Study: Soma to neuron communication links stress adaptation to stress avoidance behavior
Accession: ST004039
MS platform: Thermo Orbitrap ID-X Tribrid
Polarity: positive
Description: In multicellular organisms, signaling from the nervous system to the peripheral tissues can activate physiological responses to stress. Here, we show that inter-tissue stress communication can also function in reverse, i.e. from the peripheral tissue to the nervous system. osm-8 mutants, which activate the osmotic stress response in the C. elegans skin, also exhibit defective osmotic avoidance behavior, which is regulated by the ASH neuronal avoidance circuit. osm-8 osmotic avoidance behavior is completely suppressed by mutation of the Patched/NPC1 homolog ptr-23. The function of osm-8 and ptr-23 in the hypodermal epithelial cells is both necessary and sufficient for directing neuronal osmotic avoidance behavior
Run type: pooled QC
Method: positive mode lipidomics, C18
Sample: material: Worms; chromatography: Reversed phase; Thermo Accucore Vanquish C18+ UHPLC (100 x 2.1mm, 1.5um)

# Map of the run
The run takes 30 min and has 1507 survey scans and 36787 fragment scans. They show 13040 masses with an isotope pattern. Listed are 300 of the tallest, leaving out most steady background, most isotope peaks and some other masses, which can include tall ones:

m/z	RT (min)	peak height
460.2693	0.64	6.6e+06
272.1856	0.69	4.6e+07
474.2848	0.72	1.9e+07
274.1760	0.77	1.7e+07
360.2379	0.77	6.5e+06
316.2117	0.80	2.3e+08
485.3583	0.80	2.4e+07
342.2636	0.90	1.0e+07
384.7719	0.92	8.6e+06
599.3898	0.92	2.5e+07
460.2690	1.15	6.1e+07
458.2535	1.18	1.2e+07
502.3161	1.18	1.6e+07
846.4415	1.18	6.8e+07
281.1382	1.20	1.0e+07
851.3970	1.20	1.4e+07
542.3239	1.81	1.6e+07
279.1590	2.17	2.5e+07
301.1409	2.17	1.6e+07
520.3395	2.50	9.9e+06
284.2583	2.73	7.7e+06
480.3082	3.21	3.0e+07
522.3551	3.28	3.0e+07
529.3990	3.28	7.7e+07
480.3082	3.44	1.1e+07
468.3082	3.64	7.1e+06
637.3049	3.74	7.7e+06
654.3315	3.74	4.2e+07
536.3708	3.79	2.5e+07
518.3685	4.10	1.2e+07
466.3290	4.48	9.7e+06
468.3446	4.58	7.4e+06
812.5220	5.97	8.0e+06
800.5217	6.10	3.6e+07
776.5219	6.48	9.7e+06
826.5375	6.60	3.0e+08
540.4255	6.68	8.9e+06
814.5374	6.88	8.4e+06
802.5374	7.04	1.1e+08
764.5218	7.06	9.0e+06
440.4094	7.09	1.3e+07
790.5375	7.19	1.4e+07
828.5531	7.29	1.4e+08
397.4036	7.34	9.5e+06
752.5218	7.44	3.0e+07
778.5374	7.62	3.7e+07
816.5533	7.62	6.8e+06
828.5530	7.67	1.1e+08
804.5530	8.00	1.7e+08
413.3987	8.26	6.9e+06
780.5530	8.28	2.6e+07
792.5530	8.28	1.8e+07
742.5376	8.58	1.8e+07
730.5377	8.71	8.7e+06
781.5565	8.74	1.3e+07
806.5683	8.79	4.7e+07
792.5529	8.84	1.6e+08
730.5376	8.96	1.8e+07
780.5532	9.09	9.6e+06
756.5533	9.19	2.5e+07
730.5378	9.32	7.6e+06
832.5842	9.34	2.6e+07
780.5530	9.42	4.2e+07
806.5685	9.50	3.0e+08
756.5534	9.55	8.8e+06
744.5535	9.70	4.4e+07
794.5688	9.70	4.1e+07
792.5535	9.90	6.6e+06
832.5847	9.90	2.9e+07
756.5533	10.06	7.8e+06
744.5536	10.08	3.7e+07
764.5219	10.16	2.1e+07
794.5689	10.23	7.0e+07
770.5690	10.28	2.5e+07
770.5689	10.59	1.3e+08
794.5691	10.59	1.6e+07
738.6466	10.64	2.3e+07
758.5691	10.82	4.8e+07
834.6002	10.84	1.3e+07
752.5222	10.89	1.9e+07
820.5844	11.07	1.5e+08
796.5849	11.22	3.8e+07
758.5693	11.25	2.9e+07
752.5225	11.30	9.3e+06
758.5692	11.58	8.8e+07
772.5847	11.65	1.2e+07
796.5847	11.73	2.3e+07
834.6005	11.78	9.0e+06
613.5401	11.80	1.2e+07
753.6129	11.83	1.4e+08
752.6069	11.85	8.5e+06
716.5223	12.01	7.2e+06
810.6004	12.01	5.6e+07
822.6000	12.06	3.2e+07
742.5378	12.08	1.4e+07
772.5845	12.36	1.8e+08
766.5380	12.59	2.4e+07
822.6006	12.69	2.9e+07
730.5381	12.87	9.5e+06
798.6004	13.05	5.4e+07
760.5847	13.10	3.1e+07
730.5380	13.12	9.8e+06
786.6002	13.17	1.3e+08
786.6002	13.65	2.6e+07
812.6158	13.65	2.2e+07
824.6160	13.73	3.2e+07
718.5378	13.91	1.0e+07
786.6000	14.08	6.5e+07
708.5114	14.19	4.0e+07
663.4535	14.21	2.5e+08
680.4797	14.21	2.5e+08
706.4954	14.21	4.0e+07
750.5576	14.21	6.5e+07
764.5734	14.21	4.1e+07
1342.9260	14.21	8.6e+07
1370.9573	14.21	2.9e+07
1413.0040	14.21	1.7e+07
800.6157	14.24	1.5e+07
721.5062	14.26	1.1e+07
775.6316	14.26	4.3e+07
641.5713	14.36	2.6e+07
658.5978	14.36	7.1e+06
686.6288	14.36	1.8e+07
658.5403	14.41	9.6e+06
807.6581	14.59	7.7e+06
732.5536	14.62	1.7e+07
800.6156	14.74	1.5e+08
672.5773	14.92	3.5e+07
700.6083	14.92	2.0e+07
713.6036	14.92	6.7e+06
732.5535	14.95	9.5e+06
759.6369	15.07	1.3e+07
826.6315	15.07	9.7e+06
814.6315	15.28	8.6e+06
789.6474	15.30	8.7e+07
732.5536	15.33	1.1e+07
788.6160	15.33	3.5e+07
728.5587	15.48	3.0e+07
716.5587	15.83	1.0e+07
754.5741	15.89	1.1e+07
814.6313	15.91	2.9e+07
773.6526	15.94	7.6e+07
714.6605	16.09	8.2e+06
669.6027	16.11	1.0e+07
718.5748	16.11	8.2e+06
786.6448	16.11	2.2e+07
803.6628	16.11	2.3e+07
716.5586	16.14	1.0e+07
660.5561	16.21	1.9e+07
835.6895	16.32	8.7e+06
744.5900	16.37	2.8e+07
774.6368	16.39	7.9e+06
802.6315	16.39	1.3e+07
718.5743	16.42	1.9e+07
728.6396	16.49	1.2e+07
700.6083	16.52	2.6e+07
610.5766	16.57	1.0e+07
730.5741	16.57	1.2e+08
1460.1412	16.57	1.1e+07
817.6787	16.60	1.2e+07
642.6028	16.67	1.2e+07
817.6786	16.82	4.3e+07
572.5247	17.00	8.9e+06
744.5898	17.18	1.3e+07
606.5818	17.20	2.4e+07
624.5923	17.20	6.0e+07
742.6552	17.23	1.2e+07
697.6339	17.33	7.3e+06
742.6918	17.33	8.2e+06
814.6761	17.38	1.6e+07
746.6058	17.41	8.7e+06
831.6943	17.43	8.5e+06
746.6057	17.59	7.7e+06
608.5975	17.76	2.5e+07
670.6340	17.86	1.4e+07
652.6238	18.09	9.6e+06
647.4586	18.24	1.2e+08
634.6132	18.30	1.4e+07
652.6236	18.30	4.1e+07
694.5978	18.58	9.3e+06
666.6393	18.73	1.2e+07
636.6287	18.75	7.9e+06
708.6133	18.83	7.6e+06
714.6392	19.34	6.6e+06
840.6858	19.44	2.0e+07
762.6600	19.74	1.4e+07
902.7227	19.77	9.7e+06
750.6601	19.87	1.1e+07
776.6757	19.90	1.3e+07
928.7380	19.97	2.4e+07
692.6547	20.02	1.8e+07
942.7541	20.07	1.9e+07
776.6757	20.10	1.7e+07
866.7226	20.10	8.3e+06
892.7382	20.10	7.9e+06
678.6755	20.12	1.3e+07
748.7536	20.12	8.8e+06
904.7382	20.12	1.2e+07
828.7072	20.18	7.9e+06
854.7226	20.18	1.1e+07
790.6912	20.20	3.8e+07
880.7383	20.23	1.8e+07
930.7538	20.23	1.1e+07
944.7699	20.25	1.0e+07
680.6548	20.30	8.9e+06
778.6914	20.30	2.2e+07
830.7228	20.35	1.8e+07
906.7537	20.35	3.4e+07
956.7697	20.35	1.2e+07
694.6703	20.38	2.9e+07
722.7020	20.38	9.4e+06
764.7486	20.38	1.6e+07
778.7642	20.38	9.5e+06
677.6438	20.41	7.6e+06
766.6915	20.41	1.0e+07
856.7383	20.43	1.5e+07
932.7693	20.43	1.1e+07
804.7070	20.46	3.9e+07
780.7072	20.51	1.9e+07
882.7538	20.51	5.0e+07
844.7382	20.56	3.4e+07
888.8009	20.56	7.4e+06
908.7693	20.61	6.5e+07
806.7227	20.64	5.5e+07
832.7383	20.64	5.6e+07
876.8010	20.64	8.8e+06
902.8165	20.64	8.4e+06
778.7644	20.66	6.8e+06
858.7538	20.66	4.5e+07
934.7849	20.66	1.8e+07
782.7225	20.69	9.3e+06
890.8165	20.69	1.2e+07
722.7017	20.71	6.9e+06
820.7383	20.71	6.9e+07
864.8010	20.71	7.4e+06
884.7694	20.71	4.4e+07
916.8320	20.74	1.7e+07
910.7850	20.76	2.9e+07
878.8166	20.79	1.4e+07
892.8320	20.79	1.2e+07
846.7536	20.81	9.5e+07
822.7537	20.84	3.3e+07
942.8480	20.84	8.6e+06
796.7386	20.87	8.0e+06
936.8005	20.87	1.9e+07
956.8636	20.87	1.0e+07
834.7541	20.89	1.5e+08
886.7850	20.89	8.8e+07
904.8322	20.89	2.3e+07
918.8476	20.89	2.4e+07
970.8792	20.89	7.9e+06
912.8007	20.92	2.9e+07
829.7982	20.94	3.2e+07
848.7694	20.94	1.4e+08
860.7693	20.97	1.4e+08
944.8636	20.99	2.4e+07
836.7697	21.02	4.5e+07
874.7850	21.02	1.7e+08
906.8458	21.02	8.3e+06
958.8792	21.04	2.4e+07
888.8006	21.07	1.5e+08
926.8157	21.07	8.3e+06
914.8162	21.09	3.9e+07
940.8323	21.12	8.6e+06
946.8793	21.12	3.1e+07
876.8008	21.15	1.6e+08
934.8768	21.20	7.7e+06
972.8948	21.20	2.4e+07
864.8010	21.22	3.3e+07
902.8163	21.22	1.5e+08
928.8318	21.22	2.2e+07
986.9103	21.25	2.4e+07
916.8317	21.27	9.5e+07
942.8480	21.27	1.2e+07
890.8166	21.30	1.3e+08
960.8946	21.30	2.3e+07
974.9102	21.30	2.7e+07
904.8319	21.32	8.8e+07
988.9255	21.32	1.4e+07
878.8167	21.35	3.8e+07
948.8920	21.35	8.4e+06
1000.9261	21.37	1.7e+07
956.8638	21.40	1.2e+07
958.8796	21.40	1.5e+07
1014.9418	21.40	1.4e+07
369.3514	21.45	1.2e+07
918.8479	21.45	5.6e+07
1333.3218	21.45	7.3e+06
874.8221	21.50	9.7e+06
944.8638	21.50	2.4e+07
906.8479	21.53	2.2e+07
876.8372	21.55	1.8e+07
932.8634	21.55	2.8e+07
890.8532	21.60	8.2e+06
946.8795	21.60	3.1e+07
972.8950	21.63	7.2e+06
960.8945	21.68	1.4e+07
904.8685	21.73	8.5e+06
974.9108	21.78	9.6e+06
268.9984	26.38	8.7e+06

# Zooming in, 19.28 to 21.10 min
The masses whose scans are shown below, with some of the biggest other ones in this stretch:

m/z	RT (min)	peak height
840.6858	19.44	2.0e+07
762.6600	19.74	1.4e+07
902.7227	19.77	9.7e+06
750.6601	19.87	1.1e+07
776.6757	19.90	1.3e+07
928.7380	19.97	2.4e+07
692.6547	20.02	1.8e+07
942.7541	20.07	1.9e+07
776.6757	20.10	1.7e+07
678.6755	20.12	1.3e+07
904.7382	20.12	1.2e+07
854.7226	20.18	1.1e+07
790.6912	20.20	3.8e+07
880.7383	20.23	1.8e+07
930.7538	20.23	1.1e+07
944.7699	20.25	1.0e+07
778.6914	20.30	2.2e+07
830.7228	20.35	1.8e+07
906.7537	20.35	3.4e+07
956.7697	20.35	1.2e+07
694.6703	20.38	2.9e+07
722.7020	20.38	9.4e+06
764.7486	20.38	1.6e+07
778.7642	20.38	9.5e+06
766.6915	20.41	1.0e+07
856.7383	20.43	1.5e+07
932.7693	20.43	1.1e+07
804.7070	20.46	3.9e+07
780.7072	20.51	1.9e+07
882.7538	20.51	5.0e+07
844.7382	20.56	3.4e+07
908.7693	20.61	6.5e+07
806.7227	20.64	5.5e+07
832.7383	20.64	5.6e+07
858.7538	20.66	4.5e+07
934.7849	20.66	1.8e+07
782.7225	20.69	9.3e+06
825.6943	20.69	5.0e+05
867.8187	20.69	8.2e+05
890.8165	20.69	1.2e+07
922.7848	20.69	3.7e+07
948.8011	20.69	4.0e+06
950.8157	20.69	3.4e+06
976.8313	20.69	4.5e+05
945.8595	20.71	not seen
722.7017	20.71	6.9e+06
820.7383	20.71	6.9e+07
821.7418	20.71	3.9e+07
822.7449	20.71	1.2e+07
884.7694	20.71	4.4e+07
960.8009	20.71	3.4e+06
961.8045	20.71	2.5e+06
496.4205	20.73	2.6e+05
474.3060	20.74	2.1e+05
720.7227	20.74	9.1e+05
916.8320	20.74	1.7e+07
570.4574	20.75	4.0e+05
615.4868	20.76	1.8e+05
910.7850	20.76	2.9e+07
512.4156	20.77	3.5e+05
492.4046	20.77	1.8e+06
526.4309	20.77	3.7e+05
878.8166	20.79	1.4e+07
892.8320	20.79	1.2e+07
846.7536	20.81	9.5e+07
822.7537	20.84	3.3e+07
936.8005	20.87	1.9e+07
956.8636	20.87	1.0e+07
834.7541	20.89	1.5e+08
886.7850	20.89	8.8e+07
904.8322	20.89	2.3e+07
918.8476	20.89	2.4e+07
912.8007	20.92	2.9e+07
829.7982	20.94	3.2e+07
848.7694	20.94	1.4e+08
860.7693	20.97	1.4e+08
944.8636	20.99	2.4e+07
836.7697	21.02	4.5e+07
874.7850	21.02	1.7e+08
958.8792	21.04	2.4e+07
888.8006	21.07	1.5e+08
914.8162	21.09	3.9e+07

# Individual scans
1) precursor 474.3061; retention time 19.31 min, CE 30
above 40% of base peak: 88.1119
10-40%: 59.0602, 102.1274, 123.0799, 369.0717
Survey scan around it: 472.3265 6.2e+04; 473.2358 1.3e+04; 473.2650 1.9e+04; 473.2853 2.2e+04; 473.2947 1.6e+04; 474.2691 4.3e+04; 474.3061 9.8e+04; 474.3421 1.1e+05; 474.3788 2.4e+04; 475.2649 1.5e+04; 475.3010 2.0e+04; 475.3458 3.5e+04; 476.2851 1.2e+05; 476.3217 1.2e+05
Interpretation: By mass alone: 123.0799 C8H11O+, 102.1274 C6H16N+, 88.1119 C5H14N+, 59.0602 C2H7N2+. The spectrum may be mixed.

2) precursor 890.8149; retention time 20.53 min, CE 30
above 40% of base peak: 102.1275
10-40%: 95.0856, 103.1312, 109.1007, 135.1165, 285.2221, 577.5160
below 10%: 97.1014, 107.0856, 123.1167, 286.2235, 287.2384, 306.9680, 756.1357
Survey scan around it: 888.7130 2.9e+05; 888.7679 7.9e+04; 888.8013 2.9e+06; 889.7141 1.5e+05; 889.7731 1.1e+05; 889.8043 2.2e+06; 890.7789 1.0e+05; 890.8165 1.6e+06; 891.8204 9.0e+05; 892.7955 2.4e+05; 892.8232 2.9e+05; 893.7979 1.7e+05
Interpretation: Tentative composition C56H108NO6+. A better scan would help confirm this. Estimated probability 0.69.
Assigned peaks: m/z 135.1165 C10H15+ | m/z 123.1167 C9H15+ | m/z 109.1007 C8H13+ | m/z 107.0856 C8H11+ | m/z 97.1014 C7H13+ | m/z 95.0856 C7H11+

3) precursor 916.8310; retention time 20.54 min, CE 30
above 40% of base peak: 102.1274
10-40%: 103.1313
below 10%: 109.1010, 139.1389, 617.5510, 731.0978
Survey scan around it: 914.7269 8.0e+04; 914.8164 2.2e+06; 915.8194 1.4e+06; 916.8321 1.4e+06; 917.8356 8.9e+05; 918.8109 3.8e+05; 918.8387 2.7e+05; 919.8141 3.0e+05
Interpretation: Tentative composition C58H110NO6+. Estimated probability 0.86.
Assigned peaks: m/z 617.5510 C40H73O4+ | m/z 109.1010 C8H13+

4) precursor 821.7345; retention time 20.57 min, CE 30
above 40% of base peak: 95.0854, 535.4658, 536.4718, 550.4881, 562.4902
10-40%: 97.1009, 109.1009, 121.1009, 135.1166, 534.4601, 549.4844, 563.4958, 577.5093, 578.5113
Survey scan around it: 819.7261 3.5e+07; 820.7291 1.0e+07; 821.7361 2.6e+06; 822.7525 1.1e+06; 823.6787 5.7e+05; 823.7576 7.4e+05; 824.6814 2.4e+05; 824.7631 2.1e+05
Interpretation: The ion is C50H97N2O6+. This ion alone may not settle the call. Estimated probability 0.98.
Assigned peaks: m/z 535.4658 C29H63N2O6+ | m/z 135.1166 C10H15+ | m/z 121.1009 C9H13+ | m/z 109.1009 C8H13+ | m/z 97.1009 C7H13+ | m/z 95.0854 C7H11+

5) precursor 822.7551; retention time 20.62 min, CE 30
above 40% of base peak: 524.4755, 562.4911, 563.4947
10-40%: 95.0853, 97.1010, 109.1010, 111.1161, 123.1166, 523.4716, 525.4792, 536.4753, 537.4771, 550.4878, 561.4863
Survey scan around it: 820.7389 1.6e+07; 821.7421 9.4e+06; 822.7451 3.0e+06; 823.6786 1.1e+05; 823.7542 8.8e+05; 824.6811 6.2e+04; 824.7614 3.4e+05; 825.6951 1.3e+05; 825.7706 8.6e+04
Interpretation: By mass alone: 123.1166 C9H15+, 109.1010 C8H13+, 97.1010 C7H13+, 95.0853 C7H11+.

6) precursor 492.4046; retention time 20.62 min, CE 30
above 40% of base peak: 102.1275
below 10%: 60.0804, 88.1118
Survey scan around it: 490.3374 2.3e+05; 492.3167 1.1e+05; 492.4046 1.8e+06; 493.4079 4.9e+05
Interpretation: Tentative composition C30H54NO4+. Estimated probability 0.65.
Assigned peaks: m/z 102.1275 C6H16N+ | m/z 88.1118 C5H14N+

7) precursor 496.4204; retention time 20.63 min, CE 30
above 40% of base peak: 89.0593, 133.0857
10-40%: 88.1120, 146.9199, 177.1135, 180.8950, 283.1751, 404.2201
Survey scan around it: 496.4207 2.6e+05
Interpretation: The ion is C26H58NO7+. Estimated probability 0.92.
Assigned peaks: m/z 283.1751 C12H27O7+

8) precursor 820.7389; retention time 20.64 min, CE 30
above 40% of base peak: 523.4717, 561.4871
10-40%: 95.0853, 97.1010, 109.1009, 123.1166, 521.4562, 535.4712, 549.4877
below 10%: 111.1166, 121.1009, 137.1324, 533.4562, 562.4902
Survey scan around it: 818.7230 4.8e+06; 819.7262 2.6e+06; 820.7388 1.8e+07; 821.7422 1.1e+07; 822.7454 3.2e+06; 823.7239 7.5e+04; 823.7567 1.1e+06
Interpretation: triacylglycerol; TG 48:2; C51H94O6; [M+NH4]+.
Assigned peaks: m/z 561.4871 C36H65O4+ | m/z 549.4877 C35H65O4+ | m/z 535.4712 C34H63O4+ | m/z 533.4562 C34H61O4+ | m/z 523.4717 C33H63O4+ | m/z 521.4562 C33H61O4+ | m/z 137.1324 C10H17+ | m/z 123.1166 C9H15+ | m/z 121.1009 C9H13+ | m/z 111.1166 C8H15+ | m/z 109.1009 C8H13+ | m/z 97.1010 C7H13+ | m/z 95.0853 C7H11+

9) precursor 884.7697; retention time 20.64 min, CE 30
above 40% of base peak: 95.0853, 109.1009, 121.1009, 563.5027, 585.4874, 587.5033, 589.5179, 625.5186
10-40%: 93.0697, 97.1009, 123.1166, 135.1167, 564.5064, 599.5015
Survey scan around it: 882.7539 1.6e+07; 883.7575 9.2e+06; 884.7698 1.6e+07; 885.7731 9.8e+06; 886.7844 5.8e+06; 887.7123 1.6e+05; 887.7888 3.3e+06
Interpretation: triacylglycerol; TG 53:5; C56H98O6; [M+NH4]+. Sum composition; the individual chains are not resolved.
Assigned peaks: m/z 625.5186 C41H69O4+ | m/z 599.5015 C39H67O4+ | m/z 589.5179 C38H69O4+ | m/z 587.5033 C38H67O4+ | m/z 585.4874 C38H65O4+ | m/z 563.5027 C36H67O4+ | m/z 135.1167 C10H15+ | m/z 123.1166 C9H15+ | m/z 121.1009 C9H13+ | m/z 109.1009 C8H13+ | m/z 97.1009 C7H13+ | m/z 95.0853 C7H11+ | m/z 93.0697 C7H9+

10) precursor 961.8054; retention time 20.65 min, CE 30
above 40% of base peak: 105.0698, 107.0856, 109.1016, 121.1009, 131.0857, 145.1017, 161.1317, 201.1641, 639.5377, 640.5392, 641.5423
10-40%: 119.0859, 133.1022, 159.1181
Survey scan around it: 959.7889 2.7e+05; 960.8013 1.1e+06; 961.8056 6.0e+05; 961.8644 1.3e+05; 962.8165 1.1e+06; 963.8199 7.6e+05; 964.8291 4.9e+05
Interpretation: The ion is C62H106NO6+. The selected precursor is its M+1 isotope peak. Estimated probability 0.96.

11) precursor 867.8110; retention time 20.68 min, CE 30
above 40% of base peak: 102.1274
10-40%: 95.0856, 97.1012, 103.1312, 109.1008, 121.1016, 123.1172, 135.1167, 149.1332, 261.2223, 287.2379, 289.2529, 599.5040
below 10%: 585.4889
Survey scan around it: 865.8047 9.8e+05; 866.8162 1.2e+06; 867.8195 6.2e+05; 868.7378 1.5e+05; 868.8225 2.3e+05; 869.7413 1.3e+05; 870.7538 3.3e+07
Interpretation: By mass alone: 135.1167 C10H15+, 109.1008 C8H13+, 102.1274 C6H16N+, 97.1012 C7H13+, 95.0856 C7H11+.

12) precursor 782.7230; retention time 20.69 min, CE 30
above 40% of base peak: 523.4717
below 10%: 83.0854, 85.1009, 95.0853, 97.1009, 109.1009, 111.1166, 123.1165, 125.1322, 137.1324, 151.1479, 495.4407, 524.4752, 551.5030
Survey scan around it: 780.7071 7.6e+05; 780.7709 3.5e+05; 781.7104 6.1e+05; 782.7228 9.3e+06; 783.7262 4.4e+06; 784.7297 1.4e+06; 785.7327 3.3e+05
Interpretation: Level 3: TG 45:0 | C48H92O6 | [M+NH4]+. Sum composition; the individual chains are not resolved.
Assigned peaks: m/z 551.5030 C35H67O4+ | m/z 523.4717 C33H63O4+ | m/z 495.4407 C31H59O4+ | m/z 123.1165 C9H15+ | m/z 111.1166 C8H15+ | m/z 109.1009 C8H13+ | m/z 97.1009 C7H13+ | m/z 95.0853 C7H11+ | m/z 83.0854 C6H11+

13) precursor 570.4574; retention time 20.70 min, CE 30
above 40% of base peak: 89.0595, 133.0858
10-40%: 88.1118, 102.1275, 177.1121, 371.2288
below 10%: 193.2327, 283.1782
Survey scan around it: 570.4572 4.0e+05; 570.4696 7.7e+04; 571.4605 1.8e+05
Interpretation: C29H64NO9+; most likely C29H60O9 as [M+NH4]+. No structure assigned. Estimated probability 0.94.
Assigned peaks: m/z 177.1121 C8H17O4+ | m/z 133.0858 C6H13O3+ | m/z 89.0595 C4H9O2+
Chance of each structure for C29H60O9 [M+NH4]+: CCCCCCCCCCCC(C)OCCOCCOCCOCCOCCOCCOCCOCCO 0.26 | CCCCCCCCCCCCCOCCOCCOCCOCCOCCOCCOCCOCCO 0.14 | CCCCCCCCCCC(CC)OCCOCCOCCOCCOCCOCCOCCOCCO (in silico) 0.04 | CCCCCCC(CCCCCC)OCCOCCOCCOCCOCCOCCOCCOCCO (in silico) 0.03 | not listed 0.53

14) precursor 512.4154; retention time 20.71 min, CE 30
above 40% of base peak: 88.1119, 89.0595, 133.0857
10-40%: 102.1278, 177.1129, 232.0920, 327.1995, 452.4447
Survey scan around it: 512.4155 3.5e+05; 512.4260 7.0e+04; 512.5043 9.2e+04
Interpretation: The ion is C26H58NO8+. Estimated probability 0.99. Class: Organooxygen compounds.
Assigned peaks: m/z 133.0857 C6H13O3+ | m/z 89.0595 C4H9O2+

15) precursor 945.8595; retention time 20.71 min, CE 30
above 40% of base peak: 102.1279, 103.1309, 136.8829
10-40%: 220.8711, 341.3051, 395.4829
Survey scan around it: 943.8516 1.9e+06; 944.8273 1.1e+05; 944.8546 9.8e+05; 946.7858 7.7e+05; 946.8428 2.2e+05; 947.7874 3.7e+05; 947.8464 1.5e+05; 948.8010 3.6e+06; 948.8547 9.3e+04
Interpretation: The ion is C59H113N2O6+. This ion alone may not settle the call. Some main peaks are unassigned, so the spectrum may be mixed.

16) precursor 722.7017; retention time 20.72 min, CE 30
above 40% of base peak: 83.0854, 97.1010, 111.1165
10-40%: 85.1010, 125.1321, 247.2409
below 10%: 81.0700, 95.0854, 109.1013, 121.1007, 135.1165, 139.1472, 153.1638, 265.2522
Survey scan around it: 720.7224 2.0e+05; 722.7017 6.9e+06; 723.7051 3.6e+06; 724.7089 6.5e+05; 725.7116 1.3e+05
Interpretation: Tentative composition C46H92NO4+. Estimated probability 0.85.
Assigned peaks: m/z 265.2522 C18H33O+ | m/z 247.2409 C18H31+ | m/z 153.1638 C11H21+ | m/z 139.1472 C10H19+ | m/z 135.1165 C10H15+ | m/z 125.1321 C9H17+ | m/z 121.1007 C9H13+ | m/z 111.1165 C8H15+ | m/z 109.1013 C8H13+ | m/z 97.1010 C7H13+ | m/z 95.0854 C7H11+ | m/z 85.1010 C6H13+ | m/z 83.0854 C6H11+ | m/z 81.0700 C6H9+

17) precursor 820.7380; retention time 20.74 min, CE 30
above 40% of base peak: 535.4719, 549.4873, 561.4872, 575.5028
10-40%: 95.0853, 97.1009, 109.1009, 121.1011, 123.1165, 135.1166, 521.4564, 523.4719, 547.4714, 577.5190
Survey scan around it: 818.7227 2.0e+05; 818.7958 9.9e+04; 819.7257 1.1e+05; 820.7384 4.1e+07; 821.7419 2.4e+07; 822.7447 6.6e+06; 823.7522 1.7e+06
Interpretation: Level 3: TG 48:2 | C51H94O6 | [M+NH4]+. Sum composition; the individual chains are not resolved.
Assigned peaks: m/z 577.5190 C37H69O4+ | m/z 575.5028 C37H67O4+ | m/z 561.4872 C36H65O4+ | m/z 549.4873 C35H65O4+ | m/z 547.4714 C35H63O4+ | m/z 535.4719 C34H63O4+ | m/z 523.4719 C33H63O4+ | m/z 521.4564 C33H61O4+ | m/z 135.1166 C10H15+ | m/z 123.1165 C9H15+ | m/z 121.1011 C9H13+ | m/z 109.1009 C8H13+ | m/z 97.1009 C7H13+ | m/z 95.0853 C7H11+

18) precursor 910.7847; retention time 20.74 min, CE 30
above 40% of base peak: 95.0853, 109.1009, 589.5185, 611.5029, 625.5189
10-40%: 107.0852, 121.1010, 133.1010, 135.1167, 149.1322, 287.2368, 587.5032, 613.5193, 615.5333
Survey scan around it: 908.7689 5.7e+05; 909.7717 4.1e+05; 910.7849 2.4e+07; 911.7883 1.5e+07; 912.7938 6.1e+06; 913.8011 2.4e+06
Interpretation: [M+NH4]+ of TG 55:6, C58H100O6 (rule-based lipid annotation).
Assigned peaks: m/z 625.5189 C41H69O4+ | m/z 615.5333 C40H71O4+ | m/z 613.5193 C40H69O4+ | m/z 611.5029 C40H67O4+ | m/z 589.5185 C38H69O4+ | m/z 587.5032 C38H67O4+ | m/z 287.2368 C20H31O+ | m/z 149.1322 C11H17+ | m/z 135.1167 C10H15+ | m/z 133.1010 C10H13+ | m/z 121.1010 C9H13+ | m/z 109.1009 C8H13+ | m/z 107.0852 C8H11+ | m/z 95.0853 C7H11+

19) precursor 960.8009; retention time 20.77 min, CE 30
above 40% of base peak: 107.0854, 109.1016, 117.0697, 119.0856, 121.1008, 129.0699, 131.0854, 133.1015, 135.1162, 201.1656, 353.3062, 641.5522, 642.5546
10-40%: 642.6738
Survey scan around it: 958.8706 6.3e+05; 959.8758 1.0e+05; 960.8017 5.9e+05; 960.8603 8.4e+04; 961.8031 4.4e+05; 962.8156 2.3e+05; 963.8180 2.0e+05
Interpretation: The ion is C62H106NO6+. Estimated probability 1.00. Class: Glycerolipids.
Assigned peaks: m/z 641.5522 C45H71NO+• | m/z 353.3062 C25H39N+• | m/z 135.1162 C10H15+ | m/z 133.1015 C10H13+ | m/z 131.0854 C10H11+ | m/z 129.0699 C10H9+ | m/z 121.1008 C9H13+ | m/z 119.0856 C9H11+ | m/z 117.0697 C9H9+ | m/z 109.1016 C8H13+ | m/z 107.0854 C8H11+

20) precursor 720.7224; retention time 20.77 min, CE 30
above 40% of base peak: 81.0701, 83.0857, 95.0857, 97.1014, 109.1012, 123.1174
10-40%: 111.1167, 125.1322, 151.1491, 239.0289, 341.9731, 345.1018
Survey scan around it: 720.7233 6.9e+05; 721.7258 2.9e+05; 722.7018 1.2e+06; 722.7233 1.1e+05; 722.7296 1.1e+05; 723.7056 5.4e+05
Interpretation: Tentative composition C47H94NO3+. Estimated probability 0.57.
Assigned peaks: m/z 125.1322 C9H17+ | m/z 123.1174 C9H15+ | m/z 111.1167 C8H15+ | m/z 109.1012 C8H13+ | m/z 97.1014 C7H13+ | m/z 95.0857 C7H11+ | m/z 83.0857 C6H11+ | m/z 81.0701 C6H9+

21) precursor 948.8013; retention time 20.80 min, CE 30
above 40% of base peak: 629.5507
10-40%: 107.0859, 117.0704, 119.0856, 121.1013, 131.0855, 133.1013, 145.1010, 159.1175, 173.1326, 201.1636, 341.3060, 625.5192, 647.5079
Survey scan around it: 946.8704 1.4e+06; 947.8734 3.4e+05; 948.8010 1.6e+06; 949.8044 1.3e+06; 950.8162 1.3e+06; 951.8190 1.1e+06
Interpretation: The ion is C61H106NO6+. Estimated probability 1.00. Class: Glycerolipids.
Assigned peaks: m/z 629.5507 C41H73O4+ | m/z 625.5192 C41H69O4+ | m/z 341.3060 C24H39N+• | m/z 201.1636 C15H21+ | m/z 173.1326 C13H17+ | m/z 145.1010 C11H13+ | m/z 133.1013 C10H13+ | m/z 131.0855 C10H11+ | m/z 121.1013 C9H13+ | m/z 119.0856 C9H11+ | m/z 117.0704 C9H9+ | m/z 107.0859 C8H11+

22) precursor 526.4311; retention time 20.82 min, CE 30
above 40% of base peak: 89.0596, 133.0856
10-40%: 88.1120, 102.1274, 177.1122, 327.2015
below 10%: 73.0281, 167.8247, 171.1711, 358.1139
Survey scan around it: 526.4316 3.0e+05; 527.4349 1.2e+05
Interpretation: C27H60NO8+; most likely C27H56O8 as [M+NH4]+. No structure assigned. Estimated probability 0.96. Class: Organooxygen compounds.
Assigned peaks: m/z 327.2015 C14H31O8+ loss of C13H29N | m/z 73.0281 C3H5O2+
Chance of each structure for C27H56O8 [M+NH4]+: CCCCCCCCCCCCCOCCOCCOCCOCCOCCOCCOCCO 0.19 | CCCCCCCCCCCC(C)OCCOCCOCCOCCOCCOCCOCCO (in silico) 0.10 | not listed 0.71

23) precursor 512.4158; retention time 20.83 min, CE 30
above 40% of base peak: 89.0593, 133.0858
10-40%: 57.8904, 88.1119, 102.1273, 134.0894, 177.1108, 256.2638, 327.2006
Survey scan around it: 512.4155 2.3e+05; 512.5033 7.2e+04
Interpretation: The ion is C26H58NO8+. Estimated probability 0.99. Class: Organooxygen compounds.
Assigned peaks: m/z 327.2006 C14H31O8+ loss of C12H27N | m/z 256.2638 C16H34NO+ | m/z 133.0858 C6H13O3+ | m/z 89.0593 C4H9O2+

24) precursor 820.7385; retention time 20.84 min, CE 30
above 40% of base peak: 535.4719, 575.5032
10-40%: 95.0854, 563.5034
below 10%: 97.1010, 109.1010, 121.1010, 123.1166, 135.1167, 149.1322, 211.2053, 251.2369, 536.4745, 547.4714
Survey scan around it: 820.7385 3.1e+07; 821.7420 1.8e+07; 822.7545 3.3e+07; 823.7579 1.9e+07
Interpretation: Lipid: TG 48:2 (C51H94O6, [M+NH4]+). Sum composition; the individual chains are not resolved.
Assigned peaks: m/z 575.5032 C37H67O4+ | m/z 563.5034 C36H67O4+ | m/z 547.4714 C35H63O4+ | m/z 535.4719 C34H63O4+ | m/z 251.2369 C17H31O+ | m/z 211.2053 C14H27O+ | m/z 149.1322 C11H17+ | m/z 135.1167 C10H15+ | m/z 123.1166 C9H15+ | m/z 121.1010 C9H13+ | m/z 109.1010 C8H13+ | m/z 97.1010 C7H13+ | m/z 95.0854 C7H11+

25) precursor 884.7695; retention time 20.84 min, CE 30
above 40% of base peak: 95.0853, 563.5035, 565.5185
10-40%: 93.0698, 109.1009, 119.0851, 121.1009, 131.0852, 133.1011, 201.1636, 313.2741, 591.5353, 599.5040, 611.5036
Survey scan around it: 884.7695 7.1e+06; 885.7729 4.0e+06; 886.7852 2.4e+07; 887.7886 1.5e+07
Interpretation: [M+NH4]+ of TG 53:5, C56H98O6 (rule-based lipid annotation).
Assigned peaks: m/z 611.5036 C40H67O4+ | m/z 599.5040 C39H67O4+ | m/z 591.5353 C38H71O4+ | m/z 565.5185 C36H69O4+ | m/z 563.5035 C36H67O4+ | m/z 201.1636 C15H21+ | m/z 133.1011 C10H13+ | m/z 131.0852 C10H11+ | m/z 121.1009 C9H13+ | m/z 119.0851 C9H11+ | m/z 109.1009 C8H13+ | m/z 95.0853 C7H11+ | m/z 93.0698 C7H9+

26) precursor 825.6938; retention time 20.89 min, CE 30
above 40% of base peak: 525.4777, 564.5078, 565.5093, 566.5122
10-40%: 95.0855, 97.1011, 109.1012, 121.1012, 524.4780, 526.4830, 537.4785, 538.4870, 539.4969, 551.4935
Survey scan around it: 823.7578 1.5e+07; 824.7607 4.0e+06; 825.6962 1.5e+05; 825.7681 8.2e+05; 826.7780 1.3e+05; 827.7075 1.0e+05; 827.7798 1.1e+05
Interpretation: This mass peaks at the same time as that of scan 8, and together they fit one molecule, C51H94O6, as [M+NH4]+ there and [M+Na]+ here. So this ion is probably C51H94NaO6+.

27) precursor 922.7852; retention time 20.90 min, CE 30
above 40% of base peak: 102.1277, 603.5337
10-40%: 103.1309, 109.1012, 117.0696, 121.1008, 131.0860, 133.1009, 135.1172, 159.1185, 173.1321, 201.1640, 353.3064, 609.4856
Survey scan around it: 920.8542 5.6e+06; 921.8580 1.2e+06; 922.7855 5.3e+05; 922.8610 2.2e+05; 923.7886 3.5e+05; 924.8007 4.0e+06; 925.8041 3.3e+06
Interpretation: The ion is C59H104NO6+. Estimated probability 1.00.
Assigned peaks: m/z 609.4856 C40H65O4+ | m/z 603.5337 C39H71O4+ | m/z 353.3064 C25H39N+• | m/z 201.1640 C15H21+ | m/z 173.1321 C13H17+ | m/z 135.1172 C10H15+ | m/z 133.1009 C10H13+ | m/z 131.0860 C10H11+ | m/z 121.1008 C9H13+ | m/z 117.0696 C9H9+ | m/z 109.1012 C8H13+

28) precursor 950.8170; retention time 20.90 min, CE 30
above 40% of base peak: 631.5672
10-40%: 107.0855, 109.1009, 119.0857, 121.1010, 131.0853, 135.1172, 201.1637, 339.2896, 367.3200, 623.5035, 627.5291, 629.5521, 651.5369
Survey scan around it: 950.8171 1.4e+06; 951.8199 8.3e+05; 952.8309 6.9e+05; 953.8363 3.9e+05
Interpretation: The ion is C61H108NO6+. Estimated probability 1.00. Class: Glycerolipids.
Assigned peaks: m/z 631.5672 C44H73NO+• | m/z 629.5521 C44H71NO+• | m/z 623.5035 C41H67O4+ | m/z 367.3200 C23H43O3+ | m/z 339.2896 C21H39O3+ | m/z 201.1637 C15H21+ | m/z 135.1172 C10H15+ | m/z 131.0853 C10H11+ | m/z 121.1010 C9H13+ | m/z 119.0857 C9H11+ | m/z 109.1009 C8H13+ | m/z 107.0855 C8H11+

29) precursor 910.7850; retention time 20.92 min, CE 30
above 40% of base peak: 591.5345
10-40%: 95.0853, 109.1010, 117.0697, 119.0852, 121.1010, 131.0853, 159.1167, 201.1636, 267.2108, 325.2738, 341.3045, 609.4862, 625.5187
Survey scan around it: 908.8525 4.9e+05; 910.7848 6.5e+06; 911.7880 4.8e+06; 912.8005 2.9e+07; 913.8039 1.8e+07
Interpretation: triacylglycerol; TG 55:6; C58H100O6; [M+NH4]+.
Assigned peaks: m/z 625.5187 C41H69O4+ | m/z 609.4862 C40H65O4+ | m/z 591.5345 C38H71O4+ | m/z 341.3045 C21H41O3+ | m/z 325.2738 C20H37O3+ | m/z 267.2108 C20H27+ | m/z 201.1636 C15H21+ | m/z 159.1167 C12H15+ | m/z 131.0853 C10H11+ | m/z 121.1010 C9H13+ | m/z 119.0852 C9H11+ | m/z 117.0697 C9H9+ | m/z 109.1010 C8H13+ | m/z 95.0853 C7H11+

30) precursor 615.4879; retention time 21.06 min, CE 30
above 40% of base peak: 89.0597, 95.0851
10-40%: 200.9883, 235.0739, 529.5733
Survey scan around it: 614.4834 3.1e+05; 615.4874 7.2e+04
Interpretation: Tentative composition C31H68NO10+. The selected precursor is its M+1 isotope peak. Estimated probability 0.70.

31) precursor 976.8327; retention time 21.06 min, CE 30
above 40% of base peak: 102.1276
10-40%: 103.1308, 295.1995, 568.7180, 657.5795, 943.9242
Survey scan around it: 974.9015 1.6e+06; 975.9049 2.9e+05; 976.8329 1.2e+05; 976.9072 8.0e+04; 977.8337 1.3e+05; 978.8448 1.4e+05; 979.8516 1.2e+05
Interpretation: The ion is C63H110NO6+. Estimated probability 0.92.
Assigned peaks: m/z 657.5795 C43H77O4+

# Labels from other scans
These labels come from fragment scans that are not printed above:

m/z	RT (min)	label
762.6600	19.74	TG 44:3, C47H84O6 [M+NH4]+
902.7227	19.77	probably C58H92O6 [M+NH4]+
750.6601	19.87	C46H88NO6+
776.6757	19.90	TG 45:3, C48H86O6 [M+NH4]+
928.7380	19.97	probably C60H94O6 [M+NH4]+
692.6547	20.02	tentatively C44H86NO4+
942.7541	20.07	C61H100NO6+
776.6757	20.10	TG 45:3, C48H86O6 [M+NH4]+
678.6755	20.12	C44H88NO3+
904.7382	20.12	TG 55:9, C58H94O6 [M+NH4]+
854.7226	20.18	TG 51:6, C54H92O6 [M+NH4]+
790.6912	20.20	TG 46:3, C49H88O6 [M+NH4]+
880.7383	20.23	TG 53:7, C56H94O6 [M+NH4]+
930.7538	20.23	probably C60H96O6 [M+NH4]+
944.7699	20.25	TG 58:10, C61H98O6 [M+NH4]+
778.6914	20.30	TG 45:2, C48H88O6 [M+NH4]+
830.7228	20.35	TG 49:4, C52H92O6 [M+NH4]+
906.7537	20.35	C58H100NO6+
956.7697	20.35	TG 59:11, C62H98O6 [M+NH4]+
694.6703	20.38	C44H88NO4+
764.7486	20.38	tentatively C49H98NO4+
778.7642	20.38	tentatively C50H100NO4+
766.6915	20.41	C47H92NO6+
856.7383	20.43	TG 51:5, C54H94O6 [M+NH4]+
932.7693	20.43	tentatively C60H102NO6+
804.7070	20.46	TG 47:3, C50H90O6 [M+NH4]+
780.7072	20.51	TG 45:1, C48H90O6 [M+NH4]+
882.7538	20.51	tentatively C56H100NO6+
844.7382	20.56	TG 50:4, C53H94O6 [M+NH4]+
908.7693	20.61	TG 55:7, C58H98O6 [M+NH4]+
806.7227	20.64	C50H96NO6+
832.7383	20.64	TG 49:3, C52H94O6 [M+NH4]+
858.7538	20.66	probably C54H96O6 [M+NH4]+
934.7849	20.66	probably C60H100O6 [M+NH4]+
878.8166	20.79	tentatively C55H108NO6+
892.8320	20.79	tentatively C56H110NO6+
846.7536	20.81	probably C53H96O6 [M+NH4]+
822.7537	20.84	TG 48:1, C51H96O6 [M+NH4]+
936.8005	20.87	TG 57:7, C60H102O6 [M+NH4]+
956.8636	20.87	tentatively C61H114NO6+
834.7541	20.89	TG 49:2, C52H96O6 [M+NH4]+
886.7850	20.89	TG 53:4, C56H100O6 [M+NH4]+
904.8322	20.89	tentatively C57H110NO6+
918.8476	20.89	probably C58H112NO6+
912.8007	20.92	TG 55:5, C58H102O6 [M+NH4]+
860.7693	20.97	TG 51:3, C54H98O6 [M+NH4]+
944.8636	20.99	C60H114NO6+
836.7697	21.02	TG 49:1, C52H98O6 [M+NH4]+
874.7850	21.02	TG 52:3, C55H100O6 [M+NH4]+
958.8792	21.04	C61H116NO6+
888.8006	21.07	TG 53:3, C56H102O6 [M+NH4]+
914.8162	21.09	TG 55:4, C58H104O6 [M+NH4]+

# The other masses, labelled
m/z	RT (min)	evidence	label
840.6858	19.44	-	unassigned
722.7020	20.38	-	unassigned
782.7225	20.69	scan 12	TG 45:0, C48H92O6 [M+NH4]+
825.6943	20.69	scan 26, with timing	probably [M+Na]+ of the molecule that gives 820.7383 (TG 48:2)
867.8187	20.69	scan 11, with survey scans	probably an isotope peak of 864.8010
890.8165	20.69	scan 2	tentatively C56H108NO6+
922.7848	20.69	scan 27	C59H104NO6+
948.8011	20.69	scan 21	C61H106NO6+
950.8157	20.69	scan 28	C61H108NO6+
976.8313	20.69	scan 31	C63H110NO6+
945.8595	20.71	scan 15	probably C59H113N2O6+ (the spectrum may be mixed) (not in the survey scan, so doubtful)
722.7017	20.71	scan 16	tentatively C46H92NO4+
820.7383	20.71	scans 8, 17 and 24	TG 48:2, C51H94O6 [M+NH4]+
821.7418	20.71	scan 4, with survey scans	probably an isotope peak of 820.7383, and not the ion that its scan alone suggests
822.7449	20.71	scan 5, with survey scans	probably an isotope peak of 820.7383
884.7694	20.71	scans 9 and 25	TG 53:5, C56H98O6 [M+NH4]+
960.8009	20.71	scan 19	C62H106NO6+
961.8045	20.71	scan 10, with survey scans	probably an isotope peak of 960.8009
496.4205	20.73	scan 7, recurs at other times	C26H58NO7+ (perhaps background, or a peak's tail)
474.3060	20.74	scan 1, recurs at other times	unassigned (perhaps background, or a peak's tail)
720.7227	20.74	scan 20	tentatively C47H94NO3+
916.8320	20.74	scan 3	tentatively C58H110NO6+
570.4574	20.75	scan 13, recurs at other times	probably C29H60O9 [M+NH4]+ (perhaps background, or a peak's tail)
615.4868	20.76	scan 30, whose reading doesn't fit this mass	unassigned
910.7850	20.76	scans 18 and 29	TG 55:6, C58H100O6 [M+NH4]+
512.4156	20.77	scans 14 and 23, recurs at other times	C26H58NO8+ (perhaps background, or a peak's tail)
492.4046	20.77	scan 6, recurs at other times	tentatively C30H54NO4+ (perhaps background, or a peak's tail)
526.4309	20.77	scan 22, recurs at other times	probably C27H56O8 [M+NH4]+ (perhaps background, or a peak's tail)
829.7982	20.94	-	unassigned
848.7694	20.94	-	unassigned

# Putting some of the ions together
- At 20.71 min, 2 masses probably come from one molecule, TG 48:2 (C51H94O6): 820.7383 [M+NH4]+ and 825.6943 [M+Na]+.